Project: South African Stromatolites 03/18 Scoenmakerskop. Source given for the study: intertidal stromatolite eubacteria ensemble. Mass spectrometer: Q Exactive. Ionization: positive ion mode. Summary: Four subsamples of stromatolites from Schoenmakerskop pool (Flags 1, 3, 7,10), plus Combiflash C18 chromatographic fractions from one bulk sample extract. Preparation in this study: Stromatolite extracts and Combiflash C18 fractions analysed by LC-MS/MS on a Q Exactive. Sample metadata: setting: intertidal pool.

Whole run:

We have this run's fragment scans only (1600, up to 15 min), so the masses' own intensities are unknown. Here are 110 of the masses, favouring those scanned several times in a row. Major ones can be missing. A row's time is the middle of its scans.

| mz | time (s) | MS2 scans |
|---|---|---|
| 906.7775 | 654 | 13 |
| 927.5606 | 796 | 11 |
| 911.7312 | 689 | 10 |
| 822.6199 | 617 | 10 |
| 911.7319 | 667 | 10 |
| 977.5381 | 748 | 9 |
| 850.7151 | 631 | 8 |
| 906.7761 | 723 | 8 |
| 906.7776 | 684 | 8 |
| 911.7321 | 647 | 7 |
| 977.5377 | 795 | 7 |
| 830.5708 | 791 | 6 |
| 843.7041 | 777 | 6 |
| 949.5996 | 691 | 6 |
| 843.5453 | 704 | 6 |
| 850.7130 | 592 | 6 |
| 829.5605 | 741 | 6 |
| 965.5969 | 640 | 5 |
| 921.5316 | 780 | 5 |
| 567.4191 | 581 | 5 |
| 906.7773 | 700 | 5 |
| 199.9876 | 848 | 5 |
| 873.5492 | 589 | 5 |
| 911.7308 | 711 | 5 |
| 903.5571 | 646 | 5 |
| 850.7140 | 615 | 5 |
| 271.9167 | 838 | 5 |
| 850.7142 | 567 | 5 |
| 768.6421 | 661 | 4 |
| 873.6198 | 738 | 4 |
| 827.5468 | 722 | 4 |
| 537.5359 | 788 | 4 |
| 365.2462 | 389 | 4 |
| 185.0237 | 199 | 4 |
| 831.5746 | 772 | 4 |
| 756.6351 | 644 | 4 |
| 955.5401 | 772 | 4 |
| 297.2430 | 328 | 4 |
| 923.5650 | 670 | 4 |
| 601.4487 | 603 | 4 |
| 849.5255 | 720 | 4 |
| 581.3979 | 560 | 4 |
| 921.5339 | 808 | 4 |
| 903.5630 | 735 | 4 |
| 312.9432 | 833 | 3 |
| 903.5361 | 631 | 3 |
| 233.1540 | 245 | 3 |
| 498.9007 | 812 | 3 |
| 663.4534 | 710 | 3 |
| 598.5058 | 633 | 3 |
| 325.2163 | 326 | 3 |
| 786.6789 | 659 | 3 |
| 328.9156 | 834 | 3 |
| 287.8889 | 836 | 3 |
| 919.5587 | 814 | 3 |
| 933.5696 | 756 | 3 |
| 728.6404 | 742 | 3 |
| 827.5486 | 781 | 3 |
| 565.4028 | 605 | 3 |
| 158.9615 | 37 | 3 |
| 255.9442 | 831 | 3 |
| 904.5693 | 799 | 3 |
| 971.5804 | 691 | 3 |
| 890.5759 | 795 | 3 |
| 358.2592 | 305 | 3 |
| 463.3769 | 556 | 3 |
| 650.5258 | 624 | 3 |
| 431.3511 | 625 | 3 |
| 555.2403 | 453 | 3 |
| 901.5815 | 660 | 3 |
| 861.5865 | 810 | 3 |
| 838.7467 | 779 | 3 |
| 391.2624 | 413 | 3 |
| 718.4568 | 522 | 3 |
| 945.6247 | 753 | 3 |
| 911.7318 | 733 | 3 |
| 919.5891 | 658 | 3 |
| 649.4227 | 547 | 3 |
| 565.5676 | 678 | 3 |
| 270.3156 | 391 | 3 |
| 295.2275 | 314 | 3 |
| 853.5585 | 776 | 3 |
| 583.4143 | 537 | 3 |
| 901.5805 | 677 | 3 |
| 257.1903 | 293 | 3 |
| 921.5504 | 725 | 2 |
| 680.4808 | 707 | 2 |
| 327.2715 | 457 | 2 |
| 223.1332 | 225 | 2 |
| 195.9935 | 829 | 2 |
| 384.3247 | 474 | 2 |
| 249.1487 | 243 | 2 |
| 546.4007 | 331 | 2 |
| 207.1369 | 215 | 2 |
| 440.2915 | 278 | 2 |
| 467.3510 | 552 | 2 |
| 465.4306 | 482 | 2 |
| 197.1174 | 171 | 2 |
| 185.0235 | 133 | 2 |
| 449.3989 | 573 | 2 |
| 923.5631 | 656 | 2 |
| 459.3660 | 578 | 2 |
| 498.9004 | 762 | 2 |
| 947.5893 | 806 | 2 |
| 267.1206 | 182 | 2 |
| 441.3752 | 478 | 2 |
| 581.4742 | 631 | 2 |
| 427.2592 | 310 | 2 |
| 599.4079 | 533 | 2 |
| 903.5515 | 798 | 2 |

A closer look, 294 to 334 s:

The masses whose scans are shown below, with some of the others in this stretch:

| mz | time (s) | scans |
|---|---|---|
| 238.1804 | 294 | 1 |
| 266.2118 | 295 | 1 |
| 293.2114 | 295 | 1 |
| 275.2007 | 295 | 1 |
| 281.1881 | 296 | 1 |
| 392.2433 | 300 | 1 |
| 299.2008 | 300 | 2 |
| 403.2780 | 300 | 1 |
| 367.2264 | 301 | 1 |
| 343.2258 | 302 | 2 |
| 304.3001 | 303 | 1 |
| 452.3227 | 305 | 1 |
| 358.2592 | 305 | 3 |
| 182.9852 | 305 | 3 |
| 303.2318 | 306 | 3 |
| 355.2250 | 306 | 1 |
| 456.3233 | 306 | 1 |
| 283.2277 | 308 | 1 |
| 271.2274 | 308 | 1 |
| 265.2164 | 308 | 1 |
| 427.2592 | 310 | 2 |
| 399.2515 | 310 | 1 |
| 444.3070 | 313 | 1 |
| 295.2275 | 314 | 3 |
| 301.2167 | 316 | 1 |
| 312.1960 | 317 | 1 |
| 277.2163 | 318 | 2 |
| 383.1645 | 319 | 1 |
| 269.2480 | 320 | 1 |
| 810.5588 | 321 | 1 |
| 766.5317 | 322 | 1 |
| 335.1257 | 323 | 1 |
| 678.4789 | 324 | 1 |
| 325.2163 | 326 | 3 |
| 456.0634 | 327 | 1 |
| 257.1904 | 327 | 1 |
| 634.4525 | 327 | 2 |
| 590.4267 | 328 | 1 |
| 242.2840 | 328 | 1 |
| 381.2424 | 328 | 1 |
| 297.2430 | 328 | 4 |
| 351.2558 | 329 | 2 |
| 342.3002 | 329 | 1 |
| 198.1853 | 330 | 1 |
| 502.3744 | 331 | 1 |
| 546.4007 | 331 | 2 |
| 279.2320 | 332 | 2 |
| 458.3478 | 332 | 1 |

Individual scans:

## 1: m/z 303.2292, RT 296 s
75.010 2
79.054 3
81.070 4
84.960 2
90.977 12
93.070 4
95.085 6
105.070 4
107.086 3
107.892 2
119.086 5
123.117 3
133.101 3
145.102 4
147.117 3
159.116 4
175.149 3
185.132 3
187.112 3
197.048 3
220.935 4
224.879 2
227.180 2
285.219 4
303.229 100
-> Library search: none. No formula scored well. Mass differences fit H2O to 285.219. Small ions: 123.117 C9H15+, 107.086 C8H11+, 95.085 C7H11+, 93.070 C7H9+, 81.070 C6H9+, 79.054 C6H7+.

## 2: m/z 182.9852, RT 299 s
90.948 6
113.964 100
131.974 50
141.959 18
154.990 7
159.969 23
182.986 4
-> Reads as inorganic or metal-containing ion. Estimated probability 0.80.

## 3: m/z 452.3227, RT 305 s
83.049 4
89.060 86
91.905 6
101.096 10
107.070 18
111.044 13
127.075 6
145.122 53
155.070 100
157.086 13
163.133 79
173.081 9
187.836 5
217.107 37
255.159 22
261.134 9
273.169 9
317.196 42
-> [M+NH4]+ of C22H42O8, probably Bis[2-(2-butoxyethoxy)ethyl] hexandioate, CCCCOCCOCCOC(=O)CCCCC(=O)OCCOCCOCCCC. Estimated probability 0.70.
Peak assignments:
  m/z 217.107 C10H17O5+
  m/z 173.081 C8H13O4+
  m/z 163.133 C8H19O3+
  m/z 157.086 C8H13O3+
  m/z 155.070 C8H11O3+
  m/z 145.122 C8H17O2+
  m/z 127.075 C7H11O2+
  m/z 111.044 C6H7O2+
  m/z 107.070 C4H11O3+
  m/z 101.096 C6H13O+
  m/z 89.060 C4H9O2+
Possible structures for C22H42O8 [M+NH4]+ (probability):
  Bis[2-(2-butoxyethoxy)ethyl] hexandioate, CCCCOCCOCCOC(=O)CCCCC(=O)OCCOCCOCCCC, p=0.70
  bis[2-(2-butoxyethoxy)ethyl] 2-propylpropanedioate, CCCCOCCOCCOC(=O)C(CCC)C(=O)OCCOCCOCCCC, p=0.03
  something else, p=0.27

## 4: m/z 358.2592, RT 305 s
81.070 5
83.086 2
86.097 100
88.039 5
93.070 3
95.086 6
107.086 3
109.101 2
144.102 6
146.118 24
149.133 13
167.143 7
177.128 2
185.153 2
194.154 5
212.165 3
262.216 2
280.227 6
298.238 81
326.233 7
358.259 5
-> Likely formula C19H35NO5 ([M+H]+, ion C19H36NO5+). Estimated probability 0.86.
Peak assignments:
  m/z 358.259 C19H36NO5+ precursor
  m/z 326.233 C18H32NO4+ (loss of CH4O)
  m/z 298.238 C17H32NO3+ (loss of C2H4O2)
  m/z 280.227 C17H30NO2+ (loss of C2H6O3)
  m/z 194.154 C12H20NO+ (loss of C7H16O4)
  m/z 167.143 C11H19O+ (loss of C8H17NO4)
  m/z 149.133 C11H17+
  m/z 146.118 C7H16NO2+
  m/z 144.102 C7H14NO2+
  m/z 95.086 C7H11+
  m/z 88.039 C3H6NO2+
  m/z 86.097 C5H12N+
  m/z 81.070 C6H9+

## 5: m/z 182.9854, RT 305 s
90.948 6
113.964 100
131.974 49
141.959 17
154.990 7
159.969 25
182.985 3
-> Reads as inorganic or metal-containing ion. Estimated probability 0.80.

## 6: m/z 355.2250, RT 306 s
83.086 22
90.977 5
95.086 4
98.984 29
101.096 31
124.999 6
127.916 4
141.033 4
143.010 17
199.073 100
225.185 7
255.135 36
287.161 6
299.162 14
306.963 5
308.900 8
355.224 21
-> Likely formula C16H35O6P ([M+H]+, ion C16H36O6P+). Estimated probability 0.98.
Peak assignments:
  m/z 355.224 C16H36O6P+ precursor
  m/z 299.162 C12H28O6P+ (loss of C4H8)
  m/z 287.161 C11H28O6P+ (loss of C5H8)
  m/z 255.135 C10H24O5P+ (loss of C6H12O)
  m/z 225.185 C14H25O2+
  m/z 199.073 C6H16O5P+ (loss of C10H20O)
  m/z 143.010 C2H8O5P+
  m/z 124.999 C2H6O4P+
  m/z 101.096 C6H13O+
  m/z 98.984 H4O4P+
  m/z 83.086 C6H11+
Possible structures for C16H35O6P [M+H]+ (probability):
  CCCCOCCOP(=O)(OCCCC)OCCOCCCC (in silico), p=0.22
  something else, p=0.78

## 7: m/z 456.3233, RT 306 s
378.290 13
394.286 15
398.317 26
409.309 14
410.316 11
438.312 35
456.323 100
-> Composition C27H42N3O3+; not identified further. Estimated probability 0.96.
Peak assignments:
  m/z 456.323 C27H42N3O3+ precursor
  m/z 438.312 C27H40N3O2+ (loss of H2O)
  m/z 410.316 C26H40N3O+ (loss of CH2O2)
  m/z 409.309 C26H39N3O+•
  m/z 398.317 C25H40N3O+ (loss of C2H2O2)
  m/z 394.286 C25H36N3O+ (loss of C2H6O2)
  m/z 378.290 C25H36N3+ (loss of C2H6O3)
Possible structures for C27H41N3O3 [M+H]+ (probability):
  CC(=O)Nc1cnn(CC(=O)C2CCC3C4CCC5CC(C)(O)CCC5(C)C4CCC23C)c1, p=0.25
  something else, p=0.75

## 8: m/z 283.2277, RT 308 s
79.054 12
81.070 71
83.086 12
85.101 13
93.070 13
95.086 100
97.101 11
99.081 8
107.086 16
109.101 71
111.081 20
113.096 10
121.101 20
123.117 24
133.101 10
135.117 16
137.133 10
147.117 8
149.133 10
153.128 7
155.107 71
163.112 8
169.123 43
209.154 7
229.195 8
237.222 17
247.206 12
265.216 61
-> Composition C17H31O3+; not identified further. Estimated probability 0.99.
Peak assignments:
  m/z 265.216 C17H29O2+ (loss of H2O)
  m/z 247.206 C17H27O+ (loss of 2 H2O)
  m/z 237.222 C16H29O+ (loss of CH2O2)
  m/z 229.195 C17H25+ (loss of 3 H2O)
  m/z 209.154 C13H21O2+ (loss of C4H10O)
  m/z 169.123 C10H17O2+ (loss of C7H14O)
  m/z 155.107 C9H15O2+ (loss of C8H16O)
  m/z 153.128 C10H17O+ (loss of C7H14O2)
  m/z 149.133 C11H17+ (loss of C6H14O3)
  m/z 147.117 C11H15+
  m/z 137.133 C10H17+ (loss of C7H14O3)
  m/z 135.117 C10H15+ (loss of C7H16O3)
  m/z 133.101 C10H13+
  m/z 123.117 C9H15+ (loss of C8H16O3)
  m/z 121.101 C9H13+ (loss of C8H18O3)
  m/z 113.096 C7H13O+ (loss of C10H18O2)
  m/z 111.081 C7H11O+ (loss of C10H20O2)
  m/z 109.101 C8H13+ (loss of C9H18O3)
  m/z 107.086 C8H11+ (loss of C9H20O3)
  m/z 99.081 C6H11O+ (loss of C11H20O2)
  m/z 97.101 C7H13+ (loss of C10H18O3)
  m/z 95.086 C7H11+ (loss of C10H20O3)
  m/z 93.070 C7H9+ (loss of C10H22O3)
  m/z 85.101 C6H13+ (loss of C11H18O3)
  m/z 83.086 C6H11+
  m/z 81.070 C6H9+
  m/z 79.054 C6H7+

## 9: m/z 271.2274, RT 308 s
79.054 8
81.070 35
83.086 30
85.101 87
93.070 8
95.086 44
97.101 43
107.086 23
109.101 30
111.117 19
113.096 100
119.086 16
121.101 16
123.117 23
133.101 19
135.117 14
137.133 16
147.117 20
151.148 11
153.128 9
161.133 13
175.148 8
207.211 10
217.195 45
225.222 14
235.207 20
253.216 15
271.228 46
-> Likely formula C16H30O3 ([M+H]+, ion C16H31O3+). Estimated probability 0.94.
Peak assignments:
  m/z 271.228 C16H31O3+ precursor
  m/z 253.216 C16H29O2+ (loss of H2O)
  m/z 225.222 C15H29O+ (loss of CH2O2)
  m/z 217.195 C16H25+ (loss of 3 H2O)
  m/z 207.211 C15H27+ (loss of CH2O2 + H2O)
  m/z 175.148 C13H19+
  m/z 153.128 C10H17O+ (loss of C6H14O2)
  m/z 151.148 C11H19+ (loss of C5H12O3)
  m/z 147.117 C11H15+
  m/z 137.133 C10H17+ (loss of C6H14O3)
  m/z 135.117 C10H15+
  m/z 133.101 C10H13+
  m/z 123.117 C9H15+ (loss of C7H16O3)
  m/z 121.101 C9H13+
  m/z 119.086 C9H11+
  m/z 113.096 C7H13O+ (loss of C9H18O2)
  m/z 111.117 C8H15+ (loss of C8H16O3)
  m/z 109.101 C8H13+ (loss of C8H18O3)
  m/z 107.086 C8H11+
  m/z 97.101 C7H13+ (loss of C9H18O3)
  m/z 95.086 C7H11+ (loss of C9H20O3)
  m/z 93.070 C7H9+
  m/z 85.101 C6H13+ (loss of C10H18O3)
  m/z 83.086 C6H11+ (loss of C10H20O3)
  m/z 81.070 C6H9+ (loss of C10H22O3)
  m/z 79.054 C6H7+
Possible structures for C16H30O3 [M+H]+ (probability):
  10-keto palmitic acid, CCCCCCC(=O)CCCCCCCCC(=O)O, p=0.27
  something else, p=0.73

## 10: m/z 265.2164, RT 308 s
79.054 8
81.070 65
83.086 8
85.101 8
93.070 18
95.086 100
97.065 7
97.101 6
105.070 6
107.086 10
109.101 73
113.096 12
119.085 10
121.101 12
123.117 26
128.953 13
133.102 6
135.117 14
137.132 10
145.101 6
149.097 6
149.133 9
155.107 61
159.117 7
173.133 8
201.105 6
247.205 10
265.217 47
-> Composition C17H29O2+; not identified further. Estimated probability 1.00. Likely class: Fatty Acyls.
Peak assignments:
  m/z 265.217 C17H29O2+ precursor
  m/z 247.205 C17H27O+ (loss of H2O)
  m/z 155.107 C9H15O2+ (loss of C8H14)
  m/z 149.133 C11H17+ (loss of C6H12O2)
  m/z 149.097 C10H13O+ (loss of C7H16O)
  m/z 145.101 C11H13+
  m/z 137.132 C10H17+ (loss of C7H12O2)
  m/z 135.117 C10H15+ (loss of C7H14O2)
  m/z 133.102 C10H13+ (loss of C7H16O2)
  m/z 123.117 C9H15+ (loss of C8H14O2)
  m/z 121.101 C9H13+ (loss of C8H16O2)
  m/z 119.085 C9H11+ (loss of C8H18O2)
  m/z 113.096 C7H13O+ (loss of C10H16O)
  m/z 109.101 C8H13+ (loss of C9H16O2)
  m/z 107.086 C8H11+ (loss of C9H18O2)
  m/z 105.070 C8H9+ (loss of C9H20O2)
  m/z 97.101 C7H13+ (loss of C10H16O2)
  m/z 97.065 C6H9O+ (loss of C11H20O)
  m/z 95.086 C7H11+ (loss of C10H18O2)
  m/z 93.070 C7H9+ (loss of C10H20O2)
  m/z 85.101 C6H13+ (loss of C11H16O2)
  m/z 83.086 C6H11+ (loss of C11H18O2)
  m/z 81.070 C6H9+ (loss of C11H20O2)
  m/z 79.054 C6H7+ (loss of C11H22O2)

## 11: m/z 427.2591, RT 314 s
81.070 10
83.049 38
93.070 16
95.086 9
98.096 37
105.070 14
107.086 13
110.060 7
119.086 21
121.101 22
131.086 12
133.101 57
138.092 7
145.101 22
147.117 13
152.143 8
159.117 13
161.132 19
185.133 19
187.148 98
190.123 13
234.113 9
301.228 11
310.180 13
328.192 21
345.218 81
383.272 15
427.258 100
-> Likely formula C25H34N2O4 ([M+H]+, ion C25H35N2O4+). Estimated probability 0.78.
Peak assignments:
  m/z 427.258 C25H35N2O4+ precursor
  m/z 345.218 C20H29N2O3+ (loss of C5H6O)
  m/z 328.192 C20H26NO3+ (loss of C5H9NO)
  m/z 310.180 C20H24NO2+ (loss of C5H11NO2)
  m/z 301.228 C19H29N2O+ (loss of C6H6O3)
  m/z 234.113 C13H16NO3+ (loss of C12H19NO)
  m/z 190.123 C12H16NO+
  m/z 187.148 C14H19+
  m/z 185.133 C14H17+
  m/z 161.132 C12H17+
  m/z 159.117 C12H15+
  m/z 152.143 C10H18N+
  m/z 147.117 C11H15+
  m/z 145.101 C11H13+
  m/z 138.092 C8H12NO+
  m/z 133.101 C10H13+
  m/z 131.086 C10H11+
  m/z 121.101 C9H13+
  m/z 119.086 C9H11+
  m/z 110.060 C6H8NO+
  m/z 107.086 C8H11+
  m/z 105.070 C8H9+
  m/z 98.096 C6H12N+
  m/z 95.086 C7H11+
  m/z 93.070 C7H9+
  m/z 83.049 C5H7O+
  m/z 81.070 C6H9+

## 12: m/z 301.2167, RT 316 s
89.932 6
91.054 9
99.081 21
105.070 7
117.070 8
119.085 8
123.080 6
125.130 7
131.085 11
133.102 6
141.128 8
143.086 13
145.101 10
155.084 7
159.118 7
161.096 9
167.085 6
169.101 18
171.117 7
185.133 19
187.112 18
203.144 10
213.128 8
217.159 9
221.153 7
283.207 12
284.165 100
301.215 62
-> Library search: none. No formula scored well. Mass differences fit H2O to 283.207. Small ions: 171.117 C13H15+, 169.101 C13H13+, 145.101 C11H13+, 143.086 C11H11+, 141.128 C9H17O+, 133.102 C10H13+, 131.085 C10H11+, 119.085 C9H11+, 117.070 C9H9+, 105.070 C8H9+, 99.081 C6H11O+, 91.054 C7H7+.

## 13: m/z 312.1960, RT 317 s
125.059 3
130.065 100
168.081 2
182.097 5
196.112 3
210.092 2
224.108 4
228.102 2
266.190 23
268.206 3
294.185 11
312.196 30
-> Composition C20H26NO2+; not identified further. Estimated probability 0.99. Likely class: Indoles and derivatives.
Peak assignments:
  m/z 312.196 C20H26NO2+ precursor
  m/z 294.185 C20H24NO+ (loss of H2O)
  m/z 266.190 C19H24N+ (loss of CH2O2)
  m/z 182.097 C13H12N+ (loss of C7H14O2)
  m/z 130.065 C9H8N+ (loss of C11H18O2)

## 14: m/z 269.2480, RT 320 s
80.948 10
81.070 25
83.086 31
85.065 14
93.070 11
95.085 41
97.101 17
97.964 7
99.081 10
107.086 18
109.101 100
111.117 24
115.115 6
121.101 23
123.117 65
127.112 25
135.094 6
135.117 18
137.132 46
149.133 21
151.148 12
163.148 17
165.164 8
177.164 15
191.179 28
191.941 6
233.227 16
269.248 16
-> Likely formula C17H32O2 ([M+H]+, ion C17H33O2+). Estimated probability 0.83.
Peak assignments:
  m/z 269.248 C17H33O2+ precursor
  m/z 233.227 C17H29+ (loss of 2 H2O)
  m/z 191.179 C14H23+
  m/z 165.164 C12H21+ (loss of C5H12O2)
  m/z 151.148 C11H19+ (loss of C6H14O2)
  m/z 137.132 C10H17+ (loss of C7H16O2)
  m/z 135.117 C10H15+
  m/z 127.112 C8H15O+ (loss of C9H18O)
  m/z 123.117 C9H15+ (loss of C8H18O2)
  m/z 121.101 C9H13+
  m/z 111.117 C8H15+ (loss of C9H18O2)
  m/z 109.101 C8H13+ (loss of C9H20O2)
  m/z 107.086 C8H11+
  m/z 99.081 C6H11O+ (loss of C11H22O)
  m/z 97.101 C7H13+ (loss of C10H20O2)
  m/z 95.085 C7H11+ (loss of C10H22O2)
  m/z 93.070 C7H9+
  m/z 85.065 C5H9O+ (loss of C12H24O)
  m/z 83.086 C6H11+ (loss of C11H22O2)
  m/z 81.070 C6H9+ (loss of C11H24O2)

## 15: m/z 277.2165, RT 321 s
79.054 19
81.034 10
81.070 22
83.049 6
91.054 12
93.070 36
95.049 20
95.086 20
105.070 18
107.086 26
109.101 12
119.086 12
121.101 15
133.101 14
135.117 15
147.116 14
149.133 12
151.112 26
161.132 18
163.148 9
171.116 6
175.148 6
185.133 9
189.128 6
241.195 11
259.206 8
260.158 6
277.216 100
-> Composition C18H29O2+; not identified further. Estimated probability 1.00.
Peak assignments:
  m/z 277.216 C18H29O2+ precursor
  m/z 259.206 C18H27O+ (loss of H2O)
  m/z 241.195 C18H25+ (loss of 2 H2O)
  m/z 189.128 C13H17O+ (loss of C5H12O)
  m/z 175.148 C13H19+ (loss of C5H10O2)
  m/z 163.148 C12H19+ (loss of C6H10O2)
  m/z 161.132 C12H17+ (loss of C6H12O2)
  m/z 151.112 C10H15O+ (loss of C8H14O)
  m/z 149.133 C11H17+ (loss of C7H12O2)
  m/z 147.116 C11H15+ (loss of C7H14O2)
  m/z 135.117 C10H15+ (loss of C8H14O2)
  m/z 133.101 C10H13+ (loss of C8H16O2)
  m/z 121.101 C9H13+ (loss of C9H16O2)
  m/z 119.086 C9H11+ (loss of C9H18O2)
  m/z 109.101 C8H13+ (loss of C10H16O2)
  m/z 107.086 C8H11+ (loss of C10H18O2)
  m/z 105.070 C8H9+ (loss of C10H20O2)
  m/z 95.086 C7H11+ (loss of C11H18O2)
  m/z 95.049 C6H7O+ (loss of C12H22O)
  m/z 93.070 C7H9+ (loss of C11H20O2)
  m/z 91.054 C7H7+ (loss of C11H22O2)
  m/z 83.049 C5H7O+ (loss of C13H22O)
  m/z 81.070 C6H9+ (loss of C12H20O2)
  m/z 81.034 C5H5O+ (loss of C13H24O)
  m/z 79.054 C6H7+ (loss of C12H22O2)

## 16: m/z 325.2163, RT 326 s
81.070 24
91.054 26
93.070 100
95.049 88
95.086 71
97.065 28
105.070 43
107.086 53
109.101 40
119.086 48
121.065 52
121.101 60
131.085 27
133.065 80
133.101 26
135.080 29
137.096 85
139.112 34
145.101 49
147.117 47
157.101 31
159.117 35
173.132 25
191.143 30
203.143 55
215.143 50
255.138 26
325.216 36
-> Composition C22H29O2+; not identified further. Estimated probability 1.00.
Peak assignments:
  m/z 325.216 C22H29O2+ precursor
  m/z 255.138 C17H19O2+ (loss of C5H10)
  m/z 215.143 C15H19O+ (loss of C7H10O)
  m/z 203.143 C14H19O+ (loss of C8H10O)
  m/z 191.143 C13H19O+ (loss of C9H10O)
  m/z 173.132 C13H17+ (loss of C9H12O2)
  m/z 159.117 C12H15+ (loss of C10H14O2)
  m/z 157.101 C12H13+ (loss of C10H16O2)
  m/z 147.117 C11H15+ (loss of C11H14O2)
  m/z 145.101 C11H13+ (loss of C11H16O2)
  m/z 139.112 C9H15O+ (loss of C13H14O)
  m/z 137.096 C9H13O+ (loss of C13H16O)
  m/z 135.080 C9H11O+ (loss of C13H18O)
  m/z 133.101 C10H13+ (loss of C12H16O2)
  m/z 133.065 C9H9O+ (loss of C13H20O)
  m/z 131.085 C10H11+ (loss of C12H18O2)
  m/z 121.101 C9H13+
  m/z 121.065 C8H9O+
  m/z 119.086 C9H11+
  m/z 109.101 C8H13+
  m/z 107.086 C8H11+
  m/z 105.070 C8H9+
  m/z 97.065 C6H9O+
  m/z 95.086 C7H11+
  m/z 95.049 C6H7O+
  m/z 93.070 C7H9+
  m/z 91.054 C7H7+
  m/z 81.070 C6H9+

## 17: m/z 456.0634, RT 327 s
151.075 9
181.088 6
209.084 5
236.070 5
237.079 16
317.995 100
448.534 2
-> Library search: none. Tentative formulas, best first: C25H15NO6P+ 0.16.

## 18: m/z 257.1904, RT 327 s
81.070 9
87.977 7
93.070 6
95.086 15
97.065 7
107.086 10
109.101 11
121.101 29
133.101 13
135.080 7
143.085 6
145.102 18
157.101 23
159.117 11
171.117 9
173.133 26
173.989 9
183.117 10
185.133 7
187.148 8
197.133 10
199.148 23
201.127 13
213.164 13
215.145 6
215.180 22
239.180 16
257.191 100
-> Composition C18H25O+; not identified further. Estimated probability 1.00. Likely class: Prenol lipids.
Peak assignments:
  m/z 257.191 C18H25O+ precursor
  m/z 239.180 C18H23+ (loss of H2O)
  m/z 215.180 C16H23+ (loss of C2H2O)
  m/z 213.164 C16H21+ (loss of C2H4O)
  m/z 201.127 C14H17O+ (loss of C4H8)
  m/z 199.148 C15H19+ (loss of C3H6O)
  m/z 197.133 C15H17+ (loss of C3H8O)
  m/z 187.148 C14H19+ (loss of C4H6O)
  m/z 185.133 C14H17+ (loss of C4H8O)
  m/z 183.117 C14H15+ (loss of C4H10O)
  m/z 173.133 C13H17+ (loss of C5H8O)
  m/z 171.117 C13H15+ (loss of C5H10O)
  m/z 159.117 C12H15+ (loss of C6H10O)
  m/z 157.101 C12H13+ (loss of C6H12O)
  m/z 145.102 C11H13+ (loss of C7H12O)
  m/z 143.085 C11H11+ (loss of C7H14O)
  m/z 135.080 C9H11O+ (loss of C9H14)
  m/z 133.101 C10H13+ (loss of C8H12O)
  m/z 121.101 C9H13+ (loss of C9H12O)
  m/z 109.101 C8H13+ (loss of C10H12O)
  m/z 107.086 C8H11+ (loss of C10H14O)
  m/z 97.065 C6H9O+ (loss of C12H16)
  m/z 95.086 C7H11+ (loss of C11H14O)
  m/z 93.070 C7H9+ (loss of C11H16O)
  m/z 81.070 C6H9+ (loss of C12H16O)

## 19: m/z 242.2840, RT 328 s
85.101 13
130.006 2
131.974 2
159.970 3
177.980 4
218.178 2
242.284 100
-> Composition C16H36N+; not identified further. Estimated probability 1.00. Likely class: Organonitrogen compounds.
Peak assignments:
  m/z 242.284 C16H36N+ precursor
  m/z 85.101 C6H13+ (loss of C10H23N)

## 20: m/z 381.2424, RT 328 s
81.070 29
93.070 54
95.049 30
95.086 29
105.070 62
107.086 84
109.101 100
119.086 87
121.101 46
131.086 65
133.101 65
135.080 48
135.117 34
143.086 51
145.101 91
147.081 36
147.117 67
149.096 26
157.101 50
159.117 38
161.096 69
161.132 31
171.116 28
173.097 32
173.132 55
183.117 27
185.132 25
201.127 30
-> Composition C25H33O3+; not identified further. Estimated probability 0.99.
Peak assignments:
  m/z 201.127 C14H17O+ (loss of C11H16O2)
  m/z 185.132 C14H17+ (loss of C11H16O3)
  m/z 183.117 C14H15+ (loss of C11H18O3)
  m/z 173.132 C13H17+
  m/z 173.097 C12H13O+
  m/z 171.116 C13H15+
  m/z 161.132 C12H17+
  m/z 161.096 C11H13O+
  m/z 159.117 C12H15+
  m/z 157.101 C12H13+
  m/z 149.096 C10H13O+
  m/z 147.117 C11H15+
  m/z 147.081 C10H11O+
  m/z 145.101 C11H13+
  m/z 143.086 C11H11+
  m/z 135.117 C10H15+
  m/z 135.080 C9H11O+
  m/z 133.101 C10H13+
  m/z 131.086 C10H11+
  m/z 121.101 C9H13+
  m/z 119.086 C9H11+
  m/z 109.101 C8H13+
  m/z 107.086 C8H11+
  m/z 105.070 C8H9+
  m/z 95.086 C7H11+
  m/z 95.049 C6H7O+
  m/z 93.070 C7H9+
  m/z 81.070 C6H9+

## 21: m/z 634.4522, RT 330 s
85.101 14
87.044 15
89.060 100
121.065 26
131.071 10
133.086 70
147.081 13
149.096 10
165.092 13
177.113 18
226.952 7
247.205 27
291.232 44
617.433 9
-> Putatively Nonoxynol-9 (C33H60O10, [M+NH4]+): CCCCCCCCCc1ccc(OCCOCCOCCOCCOCCOCCOCCOCCOCCO)cc1.
Peak assignments:
  m/z 291.232 C19H31O2+
  m/z 247.205 C17H27O+
  m/z 177.113 C8H17O4+
  m/z 165.092 C10H13O2+
  m/z 149.096 C10H13O+
  m/z 147.081 C10H11O+
  m/z 133.086 C6H13O3+
  m/z 131.071 C6H11O3+
  m/z 121.065 C8H9O+
  m/z 89.060 C4H9O2+
  m/z 87.044 C4H7O2+
  m/z 85.101 C6H13+

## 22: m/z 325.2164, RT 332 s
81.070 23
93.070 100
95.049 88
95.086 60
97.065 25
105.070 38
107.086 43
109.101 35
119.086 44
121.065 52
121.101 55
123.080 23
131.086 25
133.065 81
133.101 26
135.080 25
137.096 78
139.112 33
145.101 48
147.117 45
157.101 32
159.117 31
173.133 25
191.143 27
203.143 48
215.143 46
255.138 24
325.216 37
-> Composition C22H29O2+; not identified further. Estimated probability 1.00.
Peak assignments:
  m/z 325.216 C22H29O2+ precursor
  m/z 255.138 C17H19O2+ (loss of C5H10)
  m/z 215.143 C15H19O+ (loss of C7H10O)
  m/z 203.143 C14H19O+ (loss of C8H10O)
  m/z 191.143 C13H19O+ (loss of C9H10O)
  m/z 173.133 C13H17+ (loss of C9H12O2)
  m/z 159.117 C12H15+ (loss of C10H14O2)
  m/z 157.101 C12H13+ (loss of C10H16O2)
  m/z 147.117 C11H15+ (loss of C11H14O2)
  m/z 145.101 C11H13+ (loss of C11H16O2)
  m/z 139.112 C9H15O+ (loss of C13H14O)
  m/z 137.096 C9H13O+ (loss of C13H16O)
  m/z 135.080 C9H11O+ (loss of C13H18O)
  m/z 133.101 C10H13+ (loss of C12H16O2)
  m/z 133.065 C9H9O+ (loss of C13H20O)
  m/z 131.086 C10H11+ (loss of C12H18O2)
  m/z 123.080 C8H11O+
  m/z 121.101 C9H13+
  m/z 121.065 C8H9O+
  m/z 119.086 C9H11+
  m/z 109.101 C8H13+
  m/z 107.086 C8H11+
  m/z 105.070 C8H9+
  m/z 97.065 C6H9O+
  m/z 95.086 C7H11+
  m/z 95.049 C6H7O+
  m/z 93.070 C7H9+
  m/z 81.070 C6H9+

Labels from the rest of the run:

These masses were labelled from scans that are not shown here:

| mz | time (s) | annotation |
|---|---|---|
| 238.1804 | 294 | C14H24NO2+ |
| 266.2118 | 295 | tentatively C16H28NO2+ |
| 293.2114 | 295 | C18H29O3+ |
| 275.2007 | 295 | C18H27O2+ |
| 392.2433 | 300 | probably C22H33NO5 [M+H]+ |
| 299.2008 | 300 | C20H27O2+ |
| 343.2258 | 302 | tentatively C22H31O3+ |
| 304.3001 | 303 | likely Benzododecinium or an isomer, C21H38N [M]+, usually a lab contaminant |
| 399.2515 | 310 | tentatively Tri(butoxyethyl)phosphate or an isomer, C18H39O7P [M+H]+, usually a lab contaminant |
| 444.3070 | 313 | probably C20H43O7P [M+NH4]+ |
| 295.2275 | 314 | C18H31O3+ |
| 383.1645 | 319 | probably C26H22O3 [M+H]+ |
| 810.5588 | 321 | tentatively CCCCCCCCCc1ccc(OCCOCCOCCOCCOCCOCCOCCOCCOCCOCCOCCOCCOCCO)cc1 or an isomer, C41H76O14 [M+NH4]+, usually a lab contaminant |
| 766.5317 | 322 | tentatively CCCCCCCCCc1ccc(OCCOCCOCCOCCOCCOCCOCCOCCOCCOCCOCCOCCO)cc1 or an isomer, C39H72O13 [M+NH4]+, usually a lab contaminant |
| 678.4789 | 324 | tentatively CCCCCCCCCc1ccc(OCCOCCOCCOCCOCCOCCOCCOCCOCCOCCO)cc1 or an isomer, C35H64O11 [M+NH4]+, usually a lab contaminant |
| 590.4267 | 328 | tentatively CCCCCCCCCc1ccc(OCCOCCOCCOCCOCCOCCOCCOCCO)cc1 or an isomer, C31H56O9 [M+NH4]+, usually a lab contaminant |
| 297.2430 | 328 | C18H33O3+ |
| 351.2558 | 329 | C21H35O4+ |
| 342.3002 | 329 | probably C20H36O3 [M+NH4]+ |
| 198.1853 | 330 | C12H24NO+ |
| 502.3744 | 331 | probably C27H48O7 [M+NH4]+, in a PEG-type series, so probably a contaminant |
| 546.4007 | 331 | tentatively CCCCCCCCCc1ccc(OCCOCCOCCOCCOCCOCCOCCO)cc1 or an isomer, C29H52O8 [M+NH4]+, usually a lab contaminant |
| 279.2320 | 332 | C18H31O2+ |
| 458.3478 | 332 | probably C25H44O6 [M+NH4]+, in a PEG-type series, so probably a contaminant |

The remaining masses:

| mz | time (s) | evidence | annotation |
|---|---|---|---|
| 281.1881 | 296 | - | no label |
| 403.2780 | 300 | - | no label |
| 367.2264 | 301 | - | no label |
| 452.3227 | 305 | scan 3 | likely Bis[2-(2-butoxyethoxy)ethyl] hexandioate, C22H42O8 [M+NH4]+, usually a lab contaminant |
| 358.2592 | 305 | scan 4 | probably C19H35NO5 [M+H]+ |
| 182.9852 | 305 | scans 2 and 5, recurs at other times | probably an inorganic or metal-containing ion (perhaps background, or a peak's tail) |
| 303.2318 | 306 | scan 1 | no label |
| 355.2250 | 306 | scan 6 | probably C16H35O6P [M+H]+ |
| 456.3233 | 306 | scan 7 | C27H42N3O3+ |
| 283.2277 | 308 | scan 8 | C17H31O3+ |
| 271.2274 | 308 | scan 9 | probably C16H30O3 [M+H]+ |
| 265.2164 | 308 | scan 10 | C17H29O2+ |
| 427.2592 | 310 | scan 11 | probably C25H34N2O4 [M+H]+ |
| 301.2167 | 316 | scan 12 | no label |
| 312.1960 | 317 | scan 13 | C20H26NO2+ |
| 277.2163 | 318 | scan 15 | C18H29O2+ |
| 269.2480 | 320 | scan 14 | probably C17H32O2 [M+H]+ |
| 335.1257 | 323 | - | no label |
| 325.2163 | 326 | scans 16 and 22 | C22H29O2+ |
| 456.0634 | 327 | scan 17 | no label |
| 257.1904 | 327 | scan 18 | C18H25O+ |
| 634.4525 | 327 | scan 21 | putatively Nonoxynol-9, C33H60O10 [M+NH4]+, usually a lab contaminant |
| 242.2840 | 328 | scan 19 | C16H36N+ |
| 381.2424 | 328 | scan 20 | C25H33O3+ |